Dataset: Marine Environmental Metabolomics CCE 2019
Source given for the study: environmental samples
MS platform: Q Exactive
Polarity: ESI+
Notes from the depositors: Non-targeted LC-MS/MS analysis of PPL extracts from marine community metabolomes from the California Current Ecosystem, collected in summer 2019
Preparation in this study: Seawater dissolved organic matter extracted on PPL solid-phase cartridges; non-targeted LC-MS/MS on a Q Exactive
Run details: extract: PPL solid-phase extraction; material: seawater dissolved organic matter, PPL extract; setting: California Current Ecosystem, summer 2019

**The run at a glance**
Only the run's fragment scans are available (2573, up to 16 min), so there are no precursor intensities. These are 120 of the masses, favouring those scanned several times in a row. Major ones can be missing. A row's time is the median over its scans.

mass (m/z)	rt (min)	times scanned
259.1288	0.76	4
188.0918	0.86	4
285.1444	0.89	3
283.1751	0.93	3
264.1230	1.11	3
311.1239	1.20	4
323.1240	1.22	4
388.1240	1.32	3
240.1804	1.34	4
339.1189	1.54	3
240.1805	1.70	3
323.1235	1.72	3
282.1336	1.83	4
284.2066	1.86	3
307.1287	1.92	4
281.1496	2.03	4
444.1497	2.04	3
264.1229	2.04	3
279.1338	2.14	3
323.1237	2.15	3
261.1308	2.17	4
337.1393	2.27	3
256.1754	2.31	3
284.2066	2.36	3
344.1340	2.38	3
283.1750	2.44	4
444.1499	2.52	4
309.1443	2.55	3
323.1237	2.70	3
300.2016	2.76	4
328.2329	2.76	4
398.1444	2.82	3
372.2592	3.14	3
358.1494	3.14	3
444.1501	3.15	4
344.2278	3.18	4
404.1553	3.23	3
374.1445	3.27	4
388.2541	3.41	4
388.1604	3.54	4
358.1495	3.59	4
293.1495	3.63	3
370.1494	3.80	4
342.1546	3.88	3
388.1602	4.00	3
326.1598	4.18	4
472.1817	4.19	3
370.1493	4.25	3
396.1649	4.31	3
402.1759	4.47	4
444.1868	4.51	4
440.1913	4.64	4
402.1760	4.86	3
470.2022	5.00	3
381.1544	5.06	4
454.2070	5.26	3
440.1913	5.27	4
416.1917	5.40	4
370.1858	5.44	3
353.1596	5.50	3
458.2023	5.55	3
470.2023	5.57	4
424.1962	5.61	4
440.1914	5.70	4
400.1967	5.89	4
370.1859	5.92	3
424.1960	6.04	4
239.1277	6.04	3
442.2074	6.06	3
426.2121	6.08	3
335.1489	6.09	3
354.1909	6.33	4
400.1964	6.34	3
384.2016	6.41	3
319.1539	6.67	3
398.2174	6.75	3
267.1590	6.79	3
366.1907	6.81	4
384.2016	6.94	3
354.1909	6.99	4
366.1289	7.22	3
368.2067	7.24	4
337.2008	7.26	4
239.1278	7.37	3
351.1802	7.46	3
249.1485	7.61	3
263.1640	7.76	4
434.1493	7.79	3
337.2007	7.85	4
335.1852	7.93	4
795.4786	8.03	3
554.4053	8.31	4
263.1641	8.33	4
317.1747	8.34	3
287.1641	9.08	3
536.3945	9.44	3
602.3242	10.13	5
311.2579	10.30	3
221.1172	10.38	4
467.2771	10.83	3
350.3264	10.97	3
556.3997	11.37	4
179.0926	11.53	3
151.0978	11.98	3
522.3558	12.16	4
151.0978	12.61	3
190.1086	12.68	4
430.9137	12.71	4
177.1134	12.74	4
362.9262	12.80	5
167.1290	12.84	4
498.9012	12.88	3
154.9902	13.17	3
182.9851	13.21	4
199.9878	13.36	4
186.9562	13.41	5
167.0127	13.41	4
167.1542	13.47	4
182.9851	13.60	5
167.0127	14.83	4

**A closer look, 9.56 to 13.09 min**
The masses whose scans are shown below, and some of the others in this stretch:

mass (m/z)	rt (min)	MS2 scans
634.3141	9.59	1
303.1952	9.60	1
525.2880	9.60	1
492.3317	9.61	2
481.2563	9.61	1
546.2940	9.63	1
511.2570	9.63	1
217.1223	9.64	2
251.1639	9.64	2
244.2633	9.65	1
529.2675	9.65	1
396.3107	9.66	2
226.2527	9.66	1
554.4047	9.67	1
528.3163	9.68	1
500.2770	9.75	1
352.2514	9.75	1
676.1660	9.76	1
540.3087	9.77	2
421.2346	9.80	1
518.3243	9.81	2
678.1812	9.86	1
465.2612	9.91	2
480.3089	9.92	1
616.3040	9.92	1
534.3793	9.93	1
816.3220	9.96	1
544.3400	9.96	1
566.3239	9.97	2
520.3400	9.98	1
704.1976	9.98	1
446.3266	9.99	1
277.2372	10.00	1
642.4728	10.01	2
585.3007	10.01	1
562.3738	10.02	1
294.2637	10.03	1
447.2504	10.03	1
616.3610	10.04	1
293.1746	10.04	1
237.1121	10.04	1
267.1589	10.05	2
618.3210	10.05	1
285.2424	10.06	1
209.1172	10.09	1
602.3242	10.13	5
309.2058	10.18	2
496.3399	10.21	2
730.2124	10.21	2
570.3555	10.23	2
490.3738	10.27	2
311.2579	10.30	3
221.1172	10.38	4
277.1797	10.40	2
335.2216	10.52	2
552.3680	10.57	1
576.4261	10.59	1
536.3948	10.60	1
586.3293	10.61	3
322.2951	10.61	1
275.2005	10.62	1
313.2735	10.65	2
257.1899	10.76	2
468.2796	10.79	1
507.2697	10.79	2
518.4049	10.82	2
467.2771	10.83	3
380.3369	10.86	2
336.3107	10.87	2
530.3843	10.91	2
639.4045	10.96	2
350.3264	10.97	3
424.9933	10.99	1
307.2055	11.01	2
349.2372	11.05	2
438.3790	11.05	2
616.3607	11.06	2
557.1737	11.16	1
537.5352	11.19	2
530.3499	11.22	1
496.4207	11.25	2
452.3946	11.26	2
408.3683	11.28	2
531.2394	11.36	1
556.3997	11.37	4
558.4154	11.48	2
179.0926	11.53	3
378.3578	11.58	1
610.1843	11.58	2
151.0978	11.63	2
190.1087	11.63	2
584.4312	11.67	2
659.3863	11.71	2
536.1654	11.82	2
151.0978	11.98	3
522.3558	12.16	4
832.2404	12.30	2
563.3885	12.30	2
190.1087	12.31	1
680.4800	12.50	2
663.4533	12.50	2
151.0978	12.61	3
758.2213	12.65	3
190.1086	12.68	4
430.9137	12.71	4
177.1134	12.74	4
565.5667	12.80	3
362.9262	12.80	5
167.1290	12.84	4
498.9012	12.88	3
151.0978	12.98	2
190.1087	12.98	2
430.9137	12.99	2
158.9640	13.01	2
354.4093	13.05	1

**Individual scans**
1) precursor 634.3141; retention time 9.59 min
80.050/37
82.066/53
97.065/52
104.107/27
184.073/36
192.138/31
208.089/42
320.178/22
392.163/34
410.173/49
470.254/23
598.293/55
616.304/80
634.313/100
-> Tentative formulas, best first: C33H49NO9P+, score 0.82. Top candidate: [M+H]+ of C33H48NO9P. Assuming C33H49NO9P+: peaks explained: 616.304 C33H47NO8P+, 598.293 C33H45NO7P+, 410.173 C20H29NO6P+, 392.163 C20H27NO5P+, 192.138 C12H18NO+, 184.073 C5H15NO4P+, 104.107 C5H14NO+, 97.065 C6H9O+, 82.066 C5H8N+, 80.050 C5H6N+.

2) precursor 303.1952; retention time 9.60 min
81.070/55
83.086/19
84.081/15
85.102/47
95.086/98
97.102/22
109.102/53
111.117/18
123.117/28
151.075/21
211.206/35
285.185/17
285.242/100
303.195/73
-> Precursor loses H2O to 285.185. By mass alone: 123.117 C9H15+, 111.117 C8H15+, 109.102 C8H13+, 97.102 C7H13+, 95.086 C7H11+, 85.102 C6H13+, 84.081 C5H10N+, 83.086 C6H11+, 81.070 C6H9+. Commonly read as 84.081 (lysine or pipecolate immonium), though other structures fit.

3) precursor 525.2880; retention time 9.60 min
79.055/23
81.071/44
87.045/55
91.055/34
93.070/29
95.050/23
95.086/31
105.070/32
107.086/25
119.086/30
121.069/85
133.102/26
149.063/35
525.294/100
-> By mass alone: 119.086 C9H11+, 107.086 C8H11+, 105.070 C8H9+, 95.086 C7H11+, 95.050 C6H7O+, 93.070 C7H9+, 91.055 C7H7+, 87.045 C4H7O2+. Commonly read as 91.055 (benzyl or tropylium), though other structures fit.

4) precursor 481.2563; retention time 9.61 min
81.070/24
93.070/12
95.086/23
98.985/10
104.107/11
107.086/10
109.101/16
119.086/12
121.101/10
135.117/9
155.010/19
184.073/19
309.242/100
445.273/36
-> By mass alone: 135.117 C10H15+, 121.101 C9H13+, 119.086 C9H11+, 109.101 C8H13+, 107.086 C8H11+, 104.107 C5H14NO+, 95.086 C7H11+, 93.070 C7H9+, 81.070 C6H9+.

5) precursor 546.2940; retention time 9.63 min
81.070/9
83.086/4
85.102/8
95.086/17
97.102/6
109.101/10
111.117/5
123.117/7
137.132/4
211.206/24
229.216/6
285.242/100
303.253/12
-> A weak lead: SQMG 14:0, C23H44O11S, [M+NH4]+.
Assigned peaks:
  285.242 = C17H33O3+
  229.216 = C14H29O2+
  211.206 = C14H27O+
  137.132 = C10H17+
  123.117 = C9H15+
  111.117 = C8H15+
  109.101 = C8H13+
  97.102 = C7H13+
  95.086 = C7H11+
  85.102 = C6H13+
  81.070 = C6H9+

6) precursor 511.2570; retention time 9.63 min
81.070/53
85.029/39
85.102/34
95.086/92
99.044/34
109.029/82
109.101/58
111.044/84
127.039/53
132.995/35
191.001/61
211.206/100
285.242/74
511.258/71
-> Probably SQMG 14:0, C23H44O11S, as [M+H-H2O]+. This scan alone may not settle the call.
Assigned peaks:
  511.258 = precursor
  285.242 = C17H33O3+
  211.206 = C14H27O+
  191.001 = C6H7O5S+
  132.995 = C4H5O3S+
  127.039 = C6H7O3+
  111.044 = C6H7O2+
  109.101 = C8H13+
  109.029 = C6H5O2+
  99.044 = C5H7O2+
  95.086 = C7H11+
  85.102 = C6H13+
  85.029 = C4H5O2+
  81.070 = C6H9+

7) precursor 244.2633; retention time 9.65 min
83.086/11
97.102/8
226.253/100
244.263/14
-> The ion is C15H34NO+.
Assigned peaks:
  244.263 = precursor
  226.253 = C15H32N+
  97.102 = C7H13+
  83.086 = C6H11+

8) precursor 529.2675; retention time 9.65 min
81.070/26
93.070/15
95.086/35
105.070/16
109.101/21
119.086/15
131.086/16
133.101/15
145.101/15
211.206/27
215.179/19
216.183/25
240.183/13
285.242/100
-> Probably SQMG 14:0, C23H44O11S, as [M+H]+. This scan alone may not settle the call.
Assigned peaks:
  285.242 = C17H33O3+
  215.179 = C16H23+
  211.206 = C14H27O+
  131.086 = C10H11+
  119.086 = C9H11+
  109.101 = C8H13+
  105.070 = C8H9+
  95.086 = C7H11+
  93.070 = C7H9+
  81.070 = C6H9+

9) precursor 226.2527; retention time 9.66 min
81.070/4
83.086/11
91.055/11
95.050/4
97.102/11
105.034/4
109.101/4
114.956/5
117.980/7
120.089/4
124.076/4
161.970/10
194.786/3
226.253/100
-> Best ion formula, uncertain: C15H32N+.

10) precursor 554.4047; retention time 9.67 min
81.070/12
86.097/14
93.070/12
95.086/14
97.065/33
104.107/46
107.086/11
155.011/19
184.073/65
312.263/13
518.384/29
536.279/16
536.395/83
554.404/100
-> Precursor loses H2O to 536.395, 2 H2O to 518.384. By mass alone: 107.086 C8H11+, 104.107 C5H14NO+, 97.065 C6H9O+, 93.070 C7H9+, 86.097 C5H12N+, 81.070 C6H9+. Commonly read as 104.107 (choline), though other structures fit.

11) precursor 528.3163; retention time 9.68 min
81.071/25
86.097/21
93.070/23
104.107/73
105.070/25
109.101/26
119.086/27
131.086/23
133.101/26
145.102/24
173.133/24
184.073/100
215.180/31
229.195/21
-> By mass alone: 173.133 C13H17+, 131.086 C10H11+, 119.086 C9H11+, 109.101 C8H13+, 105.070 C8H9+, 104.107 C5H14NO+, 93.070 C7H9+, 86.097 C5H12N+, 81.071 C6H9+. Commonly read as 104.107 (choline), though other structures fit.

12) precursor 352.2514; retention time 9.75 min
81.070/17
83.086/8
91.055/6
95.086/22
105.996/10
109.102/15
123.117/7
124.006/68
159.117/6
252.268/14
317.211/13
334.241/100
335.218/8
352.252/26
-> C17H38NO4S+; most likely C17H37NO4S as [M+H]+. No structure assigned. Likely class: Organic sulfonic acids and derivatives.
Assigned peaks:
  352.252 = precursor
  334.241 = C17H36NO3S+
  252.268 = C17H34N+
  159.117 = C12H15+
  124.006 = C2H6NO3S+
  123.117 = C9H15+
  109.102 = C8H13+
  105.996 = C2H4NO2S+
  95.086 = C7H11+
  91.055 = C7H7+
  83.086 = C6H11+
  81.070 = C6H9+

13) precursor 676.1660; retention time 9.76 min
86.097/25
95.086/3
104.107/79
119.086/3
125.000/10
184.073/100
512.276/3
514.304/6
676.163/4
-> Tentative formulas, best first: C34H30NO14+, score 0.56. Assuming C34H30NO14+: assigned product ions: 104.107 C5H14NO+, 86.097 C5H12N+.

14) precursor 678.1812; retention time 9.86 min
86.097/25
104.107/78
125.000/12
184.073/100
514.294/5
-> By mass alone: 104.107 C5H14NO+, 86.097 C5H12N+. Commonly read as 104.107 (choline), though other structures fit.

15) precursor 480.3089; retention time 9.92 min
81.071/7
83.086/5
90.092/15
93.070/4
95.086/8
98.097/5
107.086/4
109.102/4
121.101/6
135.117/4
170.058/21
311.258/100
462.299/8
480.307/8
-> C23H47NO7P+; most likely C23H46NO7P as [M+H]+. No structure assigned. Likely class: Glycerophospholipids.
Assigned peaks:
  480.307 = precursor
  462.299 = C23H45NO6P+
  311.258 = C19H35O3+
  170.058 = C4H13NO4P+
  121.101 = C9H13+
  98.097 = C6H12N+
  95.086 = C7H11+
  93.070 = C7H9+
  90.092 = C4H12NO+
  83.086 = C6H11+
  81.071 = C6H9+
Candidates for C23H46NO7P [M+H]+, with the chance of each:
  CCCCCCC=CCCCCCCCC(=O)OCC(O)COP(=O)(O)OCCN(C)C (in silico): 0.13
  something else: 0.87

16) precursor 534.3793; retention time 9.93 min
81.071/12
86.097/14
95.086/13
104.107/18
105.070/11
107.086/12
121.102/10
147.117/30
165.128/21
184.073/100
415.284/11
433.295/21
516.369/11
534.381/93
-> Formula only (level 4): ion C31H52NO6+; adduct uncertain.
Assigned peaks:
  534.381 = precursor
  516.369 = C31H50NO5+
  433.295 = C26H41O5+
  415.284 = C26H39O4+
  165.128 = C11H17O+
  147.117 = C11H15+
  121.102 = C9H13+
  107.086 = C8H11+
  105.070 = C8H9+
  104.107 = C5H14NO+
  95.086 = C7H11+
  86.097 = C5H12N+
  81.071 = C6H9+

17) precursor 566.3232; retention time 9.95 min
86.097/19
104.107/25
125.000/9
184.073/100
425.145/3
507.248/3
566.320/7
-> Best ion formula, uncertain: C28H50NNaO7P+. This ion alone may not settle the call.
Assigned peaks:
  566.320 = precursor
  104.107 = C5H14NO+
  86.097 = C5H12N+

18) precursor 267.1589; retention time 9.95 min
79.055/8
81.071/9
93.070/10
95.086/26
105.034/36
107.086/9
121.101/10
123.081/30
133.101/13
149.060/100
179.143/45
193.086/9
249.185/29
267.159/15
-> Tentatively 2-(2-butoxyethoxy)ethyl benzoate, CCCCOCCOCCOC(=O)c1ccccc1 or a related isomer (C15H22O4, [M+H]+). Likely class: Benzene and substituted derivatives.
Assigned peaks:
  267.159 = precursor
  193.086 = C11H13O3+
  179.143 = C12H19O+
  149.060 = C9H9O2+
  123.081 = C8H11O+
  121.101 = C9H13+
  107.086 = C8H11+
  105.034 = C7H5O+
  95.086 = C7H11+
  93.070 = C7H9+
  81.071 = C6H9+
  79.055 = C6H7+
Candidates for C15H22O4 [M+H]+, with the chance of each:
  2-(2-butoxyethoxy)ethyl benzoate, CCCCOCCOCCOC(=O)c1ccccc1: 0.26
  something else: 0.74

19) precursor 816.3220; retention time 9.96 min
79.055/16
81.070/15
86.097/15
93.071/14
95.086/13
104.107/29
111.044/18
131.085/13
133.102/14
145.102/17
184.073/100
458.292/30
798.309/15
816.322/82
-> By mass alone: 131.085 C10H11+, 111.044 C6H7O2+, 104.107 C5H14NO+, 93.071 C7H9+, 86.097 C5H12N+, 81.070 C6H9+. Commonly read as 104.107 (choline), though other structures fit.

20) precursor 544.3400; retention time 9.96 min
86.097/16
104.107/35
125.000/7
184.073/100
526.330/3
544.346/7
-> [M+H]+ of LPC 20:4, C28H50NO7P (rule-based lipid annotation). Double-bond position and branching are not determined.
Assigned peaks:
  544.346 = precursor
  184.073 = C5H15NO4P+
  125.000 = C2H6O4P+
  104.107 = C5H14NO+
  86.097 = C5H12N+

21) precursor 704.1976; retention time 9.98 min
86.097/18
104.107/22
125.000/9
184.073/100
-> By mass alone: 104.107 C5H14NO+, 86.097 C5H12N+. Commonly read as 104.107 (choline), though other structures fit.

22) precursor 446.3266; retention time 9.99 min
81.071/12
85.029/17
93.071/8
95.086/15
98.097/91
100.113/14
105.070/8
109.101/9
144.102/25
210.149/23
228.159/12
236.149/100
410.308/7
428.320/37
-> The ion is C27H44NO4+.
Assigned peaks:
  228.159 = C12H22NO3+
  210.149 = C12H20NO2+
  144.102 = C7H14NO2+
  109.101 = C8H13+
  105.070 = C8H9+
  100.113 = C6H14N+
  98.097 = C6H12N+
  95.086 = C7H11+
  93.071 = C7H9+
  85.029 = C4H5O2+
  81.071 = C6H9+

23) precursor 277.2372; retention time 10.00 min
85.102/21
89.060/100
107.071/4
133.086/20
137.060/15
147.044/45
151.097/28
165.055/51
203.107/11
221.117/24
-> [M+H]+ of C15H32O4; best candidate, uncertain: 2-[2-(2-nonoxyethoxy)ethoxy]ethanol, CCCCCCCCCOCCOCCOCCO. Likely class: Organooxygen compounds.
Assigned peaks:
  151.097 = C6H15O4+
  107.071 = C4H11O3+
  85.102 = C6H13+
Candidates for C15H32O4 [M+H]+, with the chance of each:
  2-[2-(2-nonoxyethoxy)ethoxy]ethanol, CCCCCCCCCOCCOCCOCCO: 0.62
  something else: 0.38

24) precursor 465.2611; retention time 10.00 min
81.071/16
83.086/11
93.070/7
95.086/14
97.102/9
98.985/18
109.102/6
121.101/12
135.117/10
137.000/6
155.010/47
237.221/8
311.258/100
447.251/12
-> Best ion formula, uncertain: C22H42O8P+.
Assigned peaks:
  447.251 = C22H40O7P+
  311.258 = C19H35O3+
  237.221 = C16H29O+
  155.010 = C3H8O5P+
  137.000 = C3H6O4P+
  135.117 = C10H15+
  121.101 = C9H13+
  109.102 = C8H13+
  98.985 = H4O4P+
  97.102 = C7H13+
  95.086 = C7H11+
  93.070 = C7H9+
  83.086 = C6H11+
  81.071 = C6H9+

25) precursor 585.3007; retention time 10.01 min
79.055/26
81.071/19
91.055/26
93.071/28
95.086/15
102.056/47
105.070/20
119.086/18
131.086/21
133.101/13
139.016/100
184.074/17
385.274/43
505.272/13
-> Best ion formula, uncertain: C29H47NO9P+. What was isolated is the M+1 isotope of that ion.

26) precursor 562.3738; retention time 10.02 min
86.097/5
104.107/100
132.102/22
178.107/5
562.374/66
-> Best ion formula, uncertain: C32H52NO7+. Likely class: Glycerolipids.
Assigned peaks:
  562.374 = precursor
  178.107 = C7H16NO4+
  132.102 = C6H14NO2+
  104.107 = C5H14NO+
  86.097 = C5H12N+

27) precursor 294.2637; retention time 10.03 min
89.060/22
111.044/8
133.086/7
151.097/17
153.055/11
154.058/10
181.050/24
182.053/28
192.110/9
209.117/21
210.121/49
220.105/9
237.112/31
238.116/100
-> Elutes with scan 23, and together they fit one molecule, C15H32O4, as [M+H]+ there and [M+NH4]+ here. The ion is then C15H36NO4+.

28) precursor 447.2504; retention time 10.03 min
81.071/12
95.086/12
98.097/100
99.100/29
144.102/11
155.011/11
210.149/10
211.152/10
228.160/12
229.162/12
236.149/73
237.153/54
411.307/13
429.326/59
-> Best ion formula, uncertain: C22H40O7P+. This scan alone may not settle the call. Much of the strong signal is not assigned to this ion.

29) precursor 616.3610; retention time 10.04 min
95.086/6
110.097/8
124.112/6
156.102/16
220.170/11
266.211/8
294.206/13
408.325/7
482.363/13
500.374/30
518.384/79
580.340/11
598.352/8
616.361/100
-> Tentative formulas, best first: C33H55KNO7+, score 0.24. Precursor loses H2O to 598.352, H3PO4 to 518.384. By mass alone: 156.102 C8H14NO2+, 124.112 C8H14N+, 110.097 C7H12N+, 95.086 C7H11+.

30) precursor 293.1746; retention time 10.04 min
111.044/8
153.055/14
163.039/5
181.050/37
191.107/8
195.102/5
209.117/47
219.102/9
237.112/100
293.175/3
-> C17H25O4+; most likely C17H24O4 as [M+H]+. No structure assigned.
Assigned peaks:
  293.175 = precursor
  237.112 = C13H17O4+
  219.102 = C13H15O3+
  209.117 = C12H17O3+
  195.102 = C11H15O3+
  191.107 = C12H15O2+
  181.050 = C9H9O4+
  163.039 = C9H7O3+
  153.055 = C8H9O3+
  111.044 = C6H7O2+

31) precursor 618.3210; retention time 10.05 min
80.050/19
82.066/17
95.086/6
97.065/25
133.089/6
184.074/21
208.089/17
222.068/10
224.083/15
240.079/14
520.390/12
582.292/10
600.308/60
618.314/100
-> By mass alone: 97.065 C6H9O+, 95.086 C7H11+.

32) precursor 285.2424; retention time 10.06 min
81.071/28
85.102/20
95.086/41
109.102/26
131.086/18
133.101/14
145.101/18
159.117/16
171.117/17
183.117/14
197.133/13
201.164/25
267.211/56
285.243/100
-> The ion is C17H33O3+. This scan alone may not settle the call.
Assigned peaks:
  285.243 = precursor
  201.164 = C15H21+
  131.086 = C10H11+
  109.102 = C8H13+
  95.086 = C7H11+
  85.102 = C6H13+
  81.071 = C6H9+

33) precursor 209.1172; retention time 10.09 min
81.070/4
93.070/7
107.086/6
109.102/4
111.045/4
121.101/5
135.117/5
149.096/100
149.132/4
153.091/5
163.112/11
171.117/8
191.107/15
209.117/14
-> The ion is C12H17O3+. This scan alone may not settle the call.
Assigned peaks:
  209.117 = precursor
  191.107 = C12H15O2+
  163.112 = C11H15O+
  153.091 = C9H13O2+
  149.096 = C10H13O+
  135.117 = C10H15+
  121.101 = C9H13+
  107.086 = C8H11+
  93.070 = C7H9+

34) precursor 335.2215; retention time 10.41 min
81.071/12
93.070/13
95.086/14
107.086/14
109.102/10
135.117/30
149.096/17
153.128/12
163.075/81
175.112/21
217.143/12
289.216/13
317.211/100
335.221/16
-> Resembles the [M+H-2H2O]+ spectrum of FA 18:2;O3 (m/z 293.2111); the precursor differs by +C2H2O. Ion formula C20H31O4+. Treat the relationship as a lead only.
Assigned peaks:
  335.221 = precursor
  317.211 = C20H29O3+
  289.216 = C19H29O2+
  175.112 = C12H15O+
  163.075 = C10H11O2+
  149.096 = C10H13O+
  135.117 = C10H15+
  109.102 = C8H13+
  107.086 = C8H11+
  95.086 = C7H11+
  93.070 = C7H9+
  81.071 = C6H9+

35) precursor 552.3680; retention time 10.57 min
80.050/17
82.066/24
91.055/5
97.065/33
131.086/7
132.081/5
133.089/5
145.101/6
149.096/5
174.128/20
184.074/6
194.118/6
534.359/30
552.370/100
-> The ion is C34H50NO5+.
Assigned peaks:
  552.370 = precursor
  534.359 = C34H48NO4+
  194.118 = C11H16NO2+
  174.128 = C12H16N+
  149.096 = C10H13O+
  132.081 = C9H10N+
  131.086 = C10H11+
  97.065 = C6H9O+
  91.055 = C7H7+
  82.066 = C5H8N+
  80.050 = C5H6N+

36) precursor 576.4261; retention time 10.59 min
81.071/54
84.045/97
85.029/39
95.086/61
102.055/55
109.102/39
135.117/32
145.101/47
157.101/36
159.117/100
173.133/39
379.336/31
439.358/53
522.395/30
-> The ion is C34H58NO6+.
Assigned peaks:
  522.395 = C34H52NO3+
  439.358 = C30H47O2+
  379.336 = C28H43+
  173.133 = C13H17+
  159.117 = C12H15+
  157.101 = C12H13+
  135.117 = C10H15+
  109.102 = C8H13+
  102.055 = C4H8NO2+
  95.086 = C7H11+
  85.029 = C4H5O2+
  84.045 = C4H6NO+
  81.071 = C6H9+

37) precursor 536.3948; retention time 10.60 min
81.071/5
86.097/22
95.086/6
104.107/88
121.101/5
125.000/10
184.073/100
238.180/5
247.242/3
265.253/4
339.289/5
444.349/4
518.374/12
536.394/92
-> By mass alone: 104.107 C5H14NO+, 95.086 C7H11+, 86.097 C5H12N+. Commonly read as 104.107 (choline), though other structures fit.

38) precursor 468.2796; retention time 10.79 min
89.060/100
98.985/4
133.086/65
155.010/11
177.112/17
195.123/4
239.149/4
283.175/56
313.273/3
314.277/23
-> Best ion formula, uncertain: C22H44O8P+. What was isolated is the M+1 isotope of that ion.

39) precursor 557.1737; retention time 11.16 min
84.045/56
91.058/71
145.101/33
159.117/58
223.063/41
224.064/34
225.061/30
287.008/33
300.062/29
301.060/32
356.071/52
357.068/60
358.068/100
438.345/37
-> By mass alone: 159.117 C12H15+, 84.045 C4H6NO+. Commonly read as 84.045 (glutamate or glutamine fragment), though other structures fit.

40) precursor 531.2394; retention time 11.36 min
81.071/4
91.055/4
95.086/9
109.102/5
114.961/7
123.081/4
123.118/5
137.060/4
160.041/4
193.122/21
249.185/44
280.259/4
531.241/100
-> Best ion formula, uncertain: C33H31N4O3+. This ion alone may not settle the call.

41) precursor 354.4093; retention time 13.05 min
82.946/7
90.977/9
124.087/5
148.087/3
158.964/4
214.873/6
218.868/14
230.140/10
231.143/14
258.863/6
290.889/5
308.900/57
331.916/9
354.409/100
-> By mass alone: 148.087 C8H10N3+, 124.087 C6H10N3+.

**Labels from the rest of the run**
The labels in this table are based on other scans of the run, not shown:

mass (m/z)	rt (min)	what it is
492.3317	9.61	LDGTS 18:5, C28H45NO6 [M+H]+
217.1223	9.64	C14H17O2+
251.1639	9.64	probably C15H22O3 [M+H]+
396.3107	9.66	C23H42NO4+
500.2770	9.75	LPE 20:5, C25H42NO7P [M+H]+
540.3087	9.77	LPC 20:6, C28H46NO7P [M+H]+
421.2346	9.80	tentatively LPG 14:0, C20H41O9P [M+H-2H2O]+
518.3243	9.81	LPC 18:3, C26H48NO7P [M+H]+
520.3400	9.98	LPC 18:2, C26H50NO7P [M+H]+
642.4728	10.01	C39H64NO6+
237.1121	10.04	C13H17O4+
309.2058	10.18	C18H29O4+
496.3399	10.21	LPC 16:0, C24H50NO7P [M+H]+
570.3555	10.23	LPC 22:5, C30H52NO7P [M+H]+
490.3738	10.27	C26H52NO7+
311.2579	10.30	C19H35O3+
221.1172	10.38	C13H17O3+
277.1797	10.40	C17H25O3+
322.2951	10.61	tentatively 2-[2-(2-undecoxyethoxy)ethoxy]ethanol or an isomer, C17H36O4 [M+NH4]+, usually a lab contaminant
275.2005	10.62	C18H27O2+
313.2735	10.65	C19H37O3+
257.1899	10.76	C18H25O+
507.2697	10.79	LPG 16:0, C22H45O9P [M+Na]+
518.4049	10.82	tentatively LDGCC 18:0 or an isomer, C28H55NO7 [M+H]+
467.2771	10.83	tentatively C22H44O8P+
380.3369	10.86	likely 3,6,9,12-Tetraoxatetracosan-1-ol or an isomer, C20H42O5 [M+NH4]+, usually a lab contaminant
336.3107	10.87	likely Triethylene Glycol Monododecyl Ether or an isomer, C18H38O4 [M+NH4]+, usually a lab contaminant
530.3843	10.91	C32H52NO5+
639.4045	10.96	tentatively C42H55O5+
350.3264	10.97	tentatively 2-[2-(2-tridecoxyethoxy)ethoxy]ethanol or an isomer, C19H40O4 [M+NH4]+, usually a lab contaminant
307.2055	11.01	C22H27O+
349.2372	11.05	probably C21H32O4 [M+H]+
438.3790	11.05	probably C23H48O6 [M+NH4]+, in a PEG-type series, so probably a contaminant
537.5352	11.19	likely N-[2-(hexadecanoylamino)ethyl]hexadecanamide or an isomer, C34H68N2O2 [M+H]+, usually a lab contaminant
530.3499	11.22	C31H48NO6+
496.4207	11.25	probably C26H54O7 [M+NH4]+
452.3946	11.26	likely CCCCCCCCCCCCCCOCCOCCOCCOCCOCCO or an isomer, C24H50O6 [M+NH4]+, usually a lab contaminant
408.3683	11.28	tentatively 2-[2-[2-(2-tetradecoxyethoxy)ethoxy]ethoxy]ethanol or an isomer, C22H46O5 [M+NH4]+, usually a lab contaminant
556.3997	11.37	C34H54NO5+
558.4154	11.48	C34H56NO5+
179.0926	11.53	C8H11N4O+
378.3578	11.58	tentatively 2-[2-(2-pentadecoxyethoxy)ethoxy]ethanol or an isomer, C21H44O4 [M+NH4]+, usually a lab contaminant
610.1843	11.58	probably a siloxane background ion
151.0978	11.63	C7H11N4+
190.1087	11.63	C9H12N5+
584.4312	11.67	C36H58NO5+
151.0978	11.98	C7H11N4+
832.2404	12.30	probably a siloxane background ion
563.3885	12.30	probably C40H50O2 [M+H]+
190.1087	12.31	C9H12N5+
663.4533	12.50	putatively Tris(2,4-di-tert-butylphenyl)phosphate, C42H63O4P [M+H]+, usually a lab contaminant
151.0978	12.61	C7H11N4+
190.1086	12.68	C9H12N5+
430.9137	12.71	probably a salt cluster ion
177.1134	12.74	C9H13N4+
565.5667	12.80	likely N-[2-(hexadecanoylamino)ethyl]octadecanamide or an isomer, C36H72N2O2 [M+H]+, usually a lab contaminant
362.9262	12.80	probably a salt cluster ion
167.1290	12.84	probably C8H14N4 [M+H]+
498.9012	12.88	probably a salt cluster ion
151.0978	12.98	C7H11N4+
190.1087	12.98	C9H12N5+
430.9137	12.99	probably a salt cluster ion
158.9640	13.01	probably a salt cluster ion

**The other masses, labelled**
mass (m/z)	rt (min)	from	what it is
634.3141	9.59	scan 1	unlabelled
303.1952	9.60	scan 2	unlabelled
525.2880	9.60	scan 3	unlabelled
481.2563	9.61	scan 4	unlabelled
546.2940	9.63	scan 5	tentatively SQMG 14:0, C23H44O11S [M+NH4]+
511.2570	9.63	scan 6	likely SQMG 14:0, C23H44O11S [M+H-H2O]+
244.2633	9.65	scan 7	C15H34NO+
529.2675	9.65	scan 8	likely SQMG 14:0, C23H44O11S [M+H]+
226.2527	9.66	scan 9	tentatively C15H32N+
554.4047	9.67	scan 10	unlabelled
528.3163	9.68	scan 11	unlabelled
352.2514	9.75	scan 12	probably C17H37NO4S [M+H]+
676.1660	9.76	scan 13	unlabelled
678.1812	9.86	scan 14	unlabelled
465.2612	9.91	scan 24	tentatively C22H42O8P+
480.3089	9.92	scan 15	probably C23H46NO7P [M+H]+
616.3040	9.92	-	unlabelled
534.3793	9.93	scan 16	C31H52NO6+
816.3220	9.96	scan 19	unlabelled
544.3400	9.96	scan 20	LPC 20:4, C28H50NO7P [M+H]+
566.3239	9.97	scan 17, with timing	probably [M+Na]+ of the molecule that gives 544.3400 (LPC 20:4)
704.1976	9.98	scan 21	unlabelled
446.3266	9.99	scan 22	C27H44NO4+
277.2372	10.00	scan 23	tentatively 2-[2-(2-nonoxyethoxy)ethoxy]ethanol, C15H32O4 [M+H]+, usually a lab contaminant
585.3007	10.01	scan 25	perhaps an isotope peak of C29H47NO9P+
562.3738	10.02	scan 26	tentatively C32H52NO7+
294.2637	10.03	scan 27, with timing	probably [M+NH4]+ of the molecule that gives 277.2372 (tentatively 2-[2-(2-nonoxyethoxy)ethoxy]ethanol), usually a lab contaminant
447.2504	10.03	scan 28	tentatively C22H40O7P+ (the spectrum may be mixed)
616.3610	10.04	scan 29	unlabelled
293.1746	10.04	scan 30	probably C17H24O4 [M+H]+
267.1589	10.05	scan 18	tentatively 2-(2-butoxyethoxy)ethyl benzoate or an isomer, C15H22O4 [M+H]+, usually a lab contaminant
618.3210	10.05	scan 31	unlabelled
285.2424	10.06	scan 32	probably C17H33O3+
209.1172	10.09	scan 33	probably C12H17O3+
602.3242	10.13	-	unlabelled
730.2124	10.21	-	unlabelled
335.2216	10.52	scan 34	C20H31O4+
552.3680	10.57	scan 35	C34H50NO5+
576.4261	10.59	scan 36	C34H58NO6+
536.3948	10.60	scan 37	unlabelled
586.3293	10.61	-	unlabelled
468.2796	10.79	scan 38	perhaps an isotope peak of C22H44O8P+
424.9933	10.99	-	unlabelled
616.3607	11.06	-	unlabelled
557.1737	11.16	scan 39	unlabelled
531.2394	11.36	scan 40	tentatively C33H31N4O3+
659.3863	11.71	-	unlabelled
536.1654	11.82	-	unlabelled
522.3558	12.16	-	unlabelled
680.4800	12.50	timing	probably [M+NH4]+ of the molecule that gives 663.4533 (putatively Tris(2,4-di-tert-butylphenyl)phosphate), usually a lab contaminant
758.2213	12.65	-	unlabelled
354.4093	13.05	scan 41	unlabelled

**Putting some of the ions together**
- At 9.96 min, 2 masses probably come from one molecule, LPC 20:4 (C28H50NO7P): 544.3400 [M+H]+ and 566.3239 [M+Na]+.
- At 10.00 min, 2 masses probably come from one molecule, tentatively 2-[2-(2-nonoxyethoxy)ethoxy]ethanol (C15H32O4), usually a lab contaminant: 277.2372 [M+H]+ and 294.2637 [M+NH4]+.
- At 12.50 min, 2 masses probably come from one molecule, putatively Tris(2,4-di-tert-butylphenyl)phosphate (C42H63O4P), usually a lab contaminant: 663.4533 [M+H]+ and 680.4800 [M+NH4]+.